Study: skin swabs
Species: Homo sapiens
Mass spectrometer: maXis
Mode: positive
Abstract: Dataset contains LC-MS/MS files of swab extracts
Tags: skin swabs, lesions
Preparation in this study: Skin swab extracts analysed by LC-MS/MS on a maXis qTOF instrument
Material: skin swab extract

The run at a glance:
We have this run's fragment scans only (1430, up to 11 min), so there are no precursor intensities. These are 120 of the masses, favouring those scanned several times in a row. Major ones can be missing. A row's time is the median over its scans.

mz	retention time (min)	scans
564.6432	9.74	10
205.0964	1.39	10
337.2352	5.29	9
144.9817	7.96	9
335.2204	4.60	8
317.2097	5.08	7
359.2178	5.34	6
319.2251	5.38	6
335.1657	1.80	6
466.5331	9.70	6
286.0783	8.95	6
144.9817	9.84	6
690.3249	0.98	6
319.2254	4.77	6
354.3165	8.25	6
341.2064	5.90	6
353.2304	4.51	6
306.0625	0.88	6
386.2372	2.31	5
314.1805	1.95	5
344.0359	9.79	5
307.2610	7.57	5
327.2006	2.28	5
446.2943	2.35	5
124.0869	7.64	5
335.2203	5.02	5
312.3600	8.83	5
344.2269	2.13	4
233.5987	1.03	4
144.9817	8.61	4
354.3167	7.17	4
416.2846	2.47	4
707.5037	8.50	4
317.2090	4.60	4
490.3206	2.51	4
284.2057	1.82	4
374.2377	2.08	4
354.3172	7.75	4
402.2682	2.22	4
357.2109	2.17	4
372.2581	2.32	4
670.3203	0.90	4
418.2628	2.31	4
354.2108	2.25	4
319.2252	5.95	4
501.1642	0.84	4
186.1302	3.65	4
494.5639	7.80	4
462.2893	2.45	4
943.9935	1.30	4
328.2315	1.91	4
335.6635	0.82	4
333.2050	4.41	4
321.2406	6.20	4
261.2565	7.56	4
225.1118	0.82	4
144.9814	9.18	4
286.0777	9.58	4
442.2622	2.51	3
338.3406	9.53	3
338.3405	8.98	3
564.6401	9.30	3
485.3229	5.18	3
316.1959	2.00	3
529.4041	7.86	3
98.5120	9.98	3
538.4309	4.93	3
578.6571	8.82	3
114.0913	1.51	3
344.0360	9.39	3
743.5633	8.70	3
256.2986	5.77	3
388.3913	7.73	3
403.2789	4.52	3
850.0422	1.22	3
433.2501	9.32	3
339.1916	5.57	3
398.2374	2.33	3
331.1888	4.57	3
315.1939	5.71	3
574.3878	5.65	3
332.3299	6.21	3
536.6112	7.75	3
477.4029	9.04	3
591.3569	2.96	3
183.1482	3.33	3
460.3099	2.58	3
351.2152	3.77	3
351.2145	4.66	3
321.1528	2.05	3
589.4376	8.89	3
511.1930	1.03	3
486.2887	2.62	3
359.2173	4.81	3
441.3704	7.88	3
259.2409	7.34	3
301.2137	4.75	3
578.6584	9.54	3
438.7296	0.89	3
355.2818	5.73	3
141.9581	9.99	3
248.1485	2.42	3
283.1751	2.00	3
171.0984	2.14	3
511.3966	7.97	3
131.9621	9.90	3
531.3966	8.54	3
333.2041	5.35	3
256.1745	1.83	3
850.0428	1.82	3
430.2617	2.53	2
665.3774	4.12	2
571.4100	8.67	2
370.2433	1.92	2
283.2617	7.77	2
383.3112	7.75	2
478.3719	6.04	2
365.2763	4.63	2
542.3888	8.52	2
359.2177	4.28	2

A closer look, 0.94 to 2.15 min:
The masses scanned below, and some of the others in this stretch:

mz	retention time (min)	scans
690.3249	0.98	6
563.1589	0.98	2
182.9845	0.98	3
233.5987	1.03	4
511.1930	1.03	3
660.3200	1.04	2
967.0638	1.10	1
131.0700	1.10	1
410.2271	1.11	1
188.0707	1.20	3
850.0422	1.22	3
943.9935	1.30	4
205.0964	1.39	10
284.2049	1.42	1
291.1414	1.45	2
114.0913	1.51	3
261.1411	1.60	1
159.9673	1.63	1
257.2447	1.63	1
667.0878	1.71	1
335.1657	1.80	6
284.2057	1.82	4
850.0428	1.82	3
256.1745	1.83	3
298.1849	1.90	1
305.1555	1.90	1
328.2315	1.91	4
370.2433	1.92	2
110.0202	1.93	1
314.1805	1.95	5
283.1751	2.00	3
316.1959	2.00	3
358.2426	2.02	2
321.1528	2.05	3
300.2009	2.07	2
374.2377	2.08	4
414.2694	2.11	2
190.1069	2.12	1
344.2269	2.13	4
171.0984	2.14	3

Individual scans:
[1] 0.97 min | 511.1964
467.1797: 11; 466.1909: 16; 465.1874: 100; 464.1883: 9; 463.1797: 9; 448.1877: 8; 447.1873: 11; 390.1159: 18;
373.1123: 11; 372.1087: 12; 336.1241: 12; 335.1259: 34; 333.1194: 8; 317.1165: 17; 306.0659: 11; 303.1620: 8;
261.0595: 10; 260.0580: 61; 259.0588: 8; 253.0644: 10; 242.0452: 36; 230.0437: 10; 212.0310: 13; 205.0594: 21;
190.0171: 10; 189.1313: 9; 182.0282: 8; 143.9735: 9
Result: Neutral losses: CH2O2 to 465.1874. Formula candidates: C20H35N2O11S+ 0.11; C23H31N2O11+ 0.09.

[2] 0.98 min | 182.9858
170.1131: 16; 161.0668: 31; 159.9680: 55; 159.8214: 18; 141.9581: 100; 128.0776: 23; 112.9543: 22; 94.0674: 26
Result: Likely inorganic or metal-containing ion. A better scan would help confirm this.

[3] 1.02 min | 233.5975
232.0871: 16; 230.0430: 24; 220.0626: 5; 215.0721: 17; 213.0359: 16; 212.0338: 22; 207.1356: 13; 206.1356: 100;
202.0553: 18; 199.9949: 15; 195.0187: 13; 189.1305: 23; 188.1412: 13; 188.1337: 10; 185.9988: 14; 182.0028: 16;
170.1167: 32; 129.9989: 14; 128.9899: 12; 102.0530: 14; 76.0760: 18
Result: Unassigned.

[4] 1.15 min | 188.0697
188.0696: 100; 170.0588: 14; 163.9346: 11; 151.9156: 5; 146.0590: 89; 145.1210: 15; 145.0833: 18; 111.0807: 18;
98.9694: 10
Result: Ion formula C11H10NO2+; adduct and structure open.
Annotated peaks:
m/z 188.0696 C11H10NO2+ precursor
m/z 170.0588 C11H8NO+
m/z 146.0590 C9H8NO+

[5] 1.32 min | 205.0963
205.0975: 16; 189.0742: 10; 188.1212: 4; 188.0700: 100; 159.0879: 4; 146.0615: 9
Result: [M+H]+ of Tryptophan (C11H12N2O2); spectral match. NC(Cc1c[nH]c2ccccc12)C(=O)O The isomer O=C(O)CNCc1c[nH]c2ccccc12 fits about as well. (Organoheterocyclic compounds > Indoles and derivatives).
Annotated peaks:
m/z 205.0975 C11H13N2O2+ precursor
m/z 188.0700 C11H10NO2+
m/z 146.0615 C9H8NO+

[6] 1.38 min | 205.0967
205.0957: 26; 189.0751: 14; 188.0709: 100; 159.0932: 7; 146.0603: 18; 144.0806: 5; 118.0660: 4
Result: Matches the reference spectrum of Tryptophan. Formula C11H12N2O2, ion [M+H]+, structure C(N)(Cc1c[nH]c2ccccc12)C(=O)O. The spectrum does not separate it from O=C(O)CNCc1c[nH]c2ccccc12. (Organoheterocyclic compounds / Indoles and derivatives).
Annotated peaks:
m/z 205.0957 C11H13N2O2+ precursor
m/z 188.0709 C11H10NO2+
m/z 159.0932 C10H11N2+
m/z 146.0603 C9H8NO+
m/z 144.0806 C10H10N+
m/z 118.0660 C8H8N+

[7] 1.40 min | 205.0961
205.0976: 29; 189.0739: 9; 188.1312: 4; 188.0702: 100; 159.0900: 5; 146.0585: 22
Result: [M+H]+ of Tryptophan (C11H12N2O2); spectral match. NC(Cc1c[nH]c2ccccc12)C(=O)O The isomer O=C(O)CNCc1c[nH]c2ccccc12 fits about as well.
Annotated peaks:
m/z 205.0976 C11H13N2O2+ precursor
m/z 188.0702 C11H10NO2+
m/z 159.0900 C10H11N2+
m/z 146.0585 C9H8NO+

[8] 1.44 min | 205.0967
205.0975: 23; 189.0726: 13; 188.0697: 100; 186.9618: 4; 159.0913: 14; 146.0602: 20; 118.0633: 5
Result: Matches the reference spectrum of Tryptophan. Formula C11H12N2O2, ion [M+H]+, structure NC(Cc1c[nH]c2ccccc12)C(=O)O. Could also be O=C(O)CNCc1c[nH]c2ccccc12.
Annotated peaks:
m/z 205.0975 C11H13N2O2+ precursor
m/z 188.0697 C11H10NO2+
m/z 159.0913 C10H11N2+
m/z 146.0602 C9H8NO+
m/z 118.0633 C8H8N+

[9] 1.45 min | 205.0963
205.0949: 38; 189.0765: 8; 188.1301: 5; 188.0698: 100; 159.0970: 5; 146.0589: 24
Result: Neutral formula C11H12N2O2 ([M+H]+); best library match Tryptophan, SMILES NC(Cc1c[nH]c2ccccc12)C(=O)O. The spectrum does not separate it from O=C(O)CNCc1c[nH]c2ccccc12. Class: Organoheterocyclic compounds > Indoles and derivatives.
Annotated peaks:
m/z 205.0949 C11H13N2O2+ precursor
m/z 188.0698 C11H10NO2+
m/z 146.0589 C9H8NO+

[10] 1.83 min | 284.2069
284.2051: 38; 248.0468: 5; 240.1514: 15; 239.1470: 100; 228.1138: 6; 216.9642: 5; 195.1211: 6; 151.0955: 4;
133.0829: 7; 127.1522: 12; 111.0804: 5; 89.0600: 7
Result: C12H30NO6+; most likely C12H26O6 as [M+NH4]+. No structure assigned. Class: Organooxygen compounds. A better scan would help confirm this.
Annotated peaks:
m/z 284.2051 C12H30NO6+ precursor
m/z 239.1470 C10H23O6+
m/z 195.1211 C8H19O5+
m/z 151.0955 C6H15O4+
m/z 111.0804 C7H11O+
m/z 89.0600 C4H9O2+
Possible structures for C12H26O6 [M+NH4]+ (probability):
3,6,9,12,15-Pentaoxaheptadecan-1-ol, CCOCCOCCOCCOCCOCCO 0.49
something else 0.51

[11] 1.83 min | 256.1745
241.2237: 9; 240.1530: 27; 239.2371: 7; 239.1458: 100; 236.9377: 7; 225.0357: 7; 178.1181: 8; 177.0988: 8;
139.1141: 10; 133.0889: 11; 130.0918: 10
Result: Ion formula probably C10H26NO6+. This ion alone may not settle the call.
Annotated peaks:
m/z 239.1458 C10H23O6+

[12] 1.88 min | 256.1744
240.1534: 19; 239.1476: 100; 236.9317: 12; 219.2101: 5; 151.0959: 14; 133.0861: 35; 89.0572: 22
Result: Likely pentaethylene glycol, OCCOCCOCCOCCOCCO (C10H22O6, [M+NH4]+).
Annotated peaks:
m/z 239.1476 C10H23O6+
m/z 151.0959 C6H15O4+ from *OCCOCCOCCO
m/z 133.0861 C6H13O3+ from *CCOCCOCCO
Possible structures for C10H22O6 [M+NH4]+ (probability):
pentaethylene glycol, OCCOCCOCCOCCOCCO 0.86
something else 0.14

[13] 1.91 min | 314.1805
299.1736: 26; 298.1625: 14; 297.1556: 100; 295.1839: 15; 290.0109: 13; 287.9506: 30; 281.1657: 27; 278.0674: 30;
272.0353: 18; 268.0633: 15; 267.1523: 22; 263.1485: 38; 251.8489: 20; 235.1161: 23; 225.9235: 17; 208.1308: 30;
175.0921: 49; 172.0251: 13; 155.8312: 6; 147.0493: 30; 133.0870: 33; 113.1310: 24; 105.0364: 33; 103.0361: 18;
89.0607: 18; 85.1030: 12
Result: Ion formula C12H28NO8+; adduct and structure open. A better scan would help confirm this.

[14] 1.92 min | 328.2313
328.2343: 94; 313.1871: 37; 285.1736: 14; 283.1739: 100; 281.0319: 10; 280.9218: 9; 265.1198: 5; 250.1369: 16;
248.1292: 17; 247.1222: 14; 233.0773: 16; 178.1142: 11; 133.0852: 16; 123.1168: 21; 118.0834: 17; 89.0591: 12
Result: Neutral losses: C2H7N to 283.1739. Fragments with one fitting formula: 89.0591 C4H9O2+.

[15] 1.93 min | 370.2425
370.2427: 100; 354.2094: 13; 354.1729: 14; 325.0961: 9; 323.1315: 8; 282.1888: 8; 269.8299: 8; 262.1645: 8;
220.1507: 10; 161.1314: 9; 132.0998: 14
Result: Ion formula probably C16H36NO8+. A better scan would help confirm this.

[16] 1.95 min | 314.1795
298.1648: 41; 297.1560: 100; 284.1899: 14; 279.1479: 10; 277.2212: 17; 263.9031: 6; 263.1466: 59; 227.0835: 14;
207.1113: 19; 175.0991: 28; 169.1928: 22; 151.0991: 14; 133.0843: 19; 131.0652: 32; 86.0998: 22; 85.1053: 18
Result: Ion formula probably C12H28NO8+. A better scan would help confirm this.

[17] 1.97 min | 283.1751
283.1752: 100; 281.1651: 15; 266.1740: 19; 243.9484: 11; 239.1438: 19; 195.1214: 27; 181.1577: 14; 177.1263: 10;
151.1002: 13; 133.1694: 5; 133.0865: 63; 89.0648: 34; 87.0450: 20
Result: C12H27O7+; most likely C12H26O7 as [M+H]+. No structure assigned. A better scan would help confirm this.
Annotated peaks:
m/z 283.1752 C12H27O7+ precursor
m/z 195.1214 C8H19O5+
m/z 133.0865 C6H13O3+
m/z 87.0450 C4H7O2+
Possible structures for C12H26O7 [M+H]+ (probability):
Hexaethylene glycol, OCCOCCOCCOCCOCCOCCO 0.35
something else 0.65

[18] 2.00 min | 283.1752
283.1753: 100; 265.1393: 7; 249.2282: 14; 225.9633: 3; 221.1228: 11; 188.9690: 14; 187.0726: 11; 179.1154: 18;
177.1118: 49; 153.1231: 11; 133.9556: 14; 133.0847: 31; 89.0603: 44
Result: Tentatively Hexaethylene glycol, OCCOCCOCCOCCOCCOCCO or a related isomer (C12H26O7, [M+H]+). Class: Organooxygen compounds.
Annotated peaks:
m/z 283.1753 C12H27O7+ precursor
m/z 177.1118 C8H17O4+
m/z 133.0847 C6H13O3+
m/z 89.0603 C4H9O2+
Possible structures for C12H26O7 [M+H]+ (probability):
Hexaethylene glycol, OCCOCCOCCOCCOCCOCCO 0.43
something else 0.57

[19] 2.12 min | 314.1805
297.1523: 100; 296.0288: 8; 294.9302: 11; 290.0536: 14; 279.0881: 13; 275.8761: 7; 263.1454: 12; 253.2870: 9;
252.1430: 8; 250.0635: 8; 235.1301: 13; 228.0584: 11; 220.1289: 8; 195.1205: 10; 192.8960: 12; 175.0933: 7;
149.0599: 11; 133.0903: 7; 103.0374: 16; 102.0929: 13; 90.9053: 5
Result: C12H28NO8+; most likely C12H24O8 as [M+NH4]+. No structure assigned. A better scan would help confirm this.
Annotated peaks:
m/z 297.1523 C12H25O8+
m/z 252.1430 C10H22NO6+
m/z 195.1205 C8H19O5+
m/z 149.0599 C9H9O2+
m/z 103.0374 C4H7O3+

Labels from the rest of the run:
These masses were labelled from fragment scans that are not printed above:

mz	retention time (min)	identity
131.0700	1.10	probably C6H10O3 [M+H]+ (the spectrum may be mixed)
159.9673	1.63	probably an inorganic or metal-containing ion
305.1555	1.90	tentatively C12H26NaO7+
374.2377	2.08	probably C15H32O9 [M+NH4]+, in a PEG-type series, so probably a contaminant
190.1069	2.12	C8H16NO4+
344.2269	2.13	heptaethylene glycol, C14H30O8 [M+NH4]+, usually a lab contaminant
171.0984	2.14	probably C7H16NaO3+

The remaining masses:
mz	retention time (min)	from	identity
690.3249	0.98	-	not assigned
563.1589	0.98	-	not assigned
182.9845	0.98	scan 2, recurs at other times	probably an inorganic or metal-containing ion (perhaps background, or a peak's tail)
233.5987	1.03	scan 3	not assigned
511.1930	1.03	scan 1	not assigned
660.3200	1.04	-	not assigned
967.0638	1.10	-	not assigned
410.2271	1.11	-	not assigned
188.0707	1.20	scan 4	C11H10NO2+
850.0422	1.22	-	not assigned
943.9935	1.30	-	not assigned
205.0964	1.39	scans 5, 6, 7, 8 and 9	putatively Tryptophan or an isomer, C11H12N2O2 [M+H]+
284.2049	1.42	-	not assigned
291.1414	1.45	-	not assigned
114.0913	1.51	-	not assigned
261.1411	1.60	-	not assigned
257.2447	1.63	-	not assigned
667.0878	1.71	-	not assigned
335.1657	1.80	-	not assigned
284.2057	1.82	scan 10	probably C12H26O6 [M+NH4]+
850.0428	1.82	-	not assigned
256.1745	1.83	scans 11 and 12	likely pentaethylene glycol, C10H22O6 [M+NH4]+, usually a lab contaminant
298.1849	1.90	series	probably a PEG-type polymer or detergent, in a series 44.026 Da apart in neutral mass
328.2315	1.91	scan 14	not assigned
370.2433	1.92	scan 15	tentatively C16H36NO8+
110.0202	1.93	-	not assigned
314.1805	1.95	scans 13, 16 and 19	probably C12H24O8 [M+NH4]+
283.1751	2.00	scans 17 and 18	tentatively Hexaethylene glycol or an isomer, C12H26O7 [M+H]+, usually a lab contaminant
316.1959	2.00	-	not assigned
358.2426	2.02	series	probably a PEG-type polymer or detergent, in a series 44.026 Da apart in neutral mass
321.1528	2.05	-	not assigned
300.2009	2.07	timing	probably [M+NH4]+ of the molecule that gives 283.1751 (tentatively Hexaethylene glycol or an isomer), usually a lab contaminant
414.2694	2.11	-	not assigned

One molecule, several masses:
- At 2.00 min, 2 masses probably come from one molecule, tentatively Hexaethylene glycol or an isomer (C12H26O7), usually a lab contaminant: 283.1751 [M+H]+ and 300.2009 [M+NH4]+.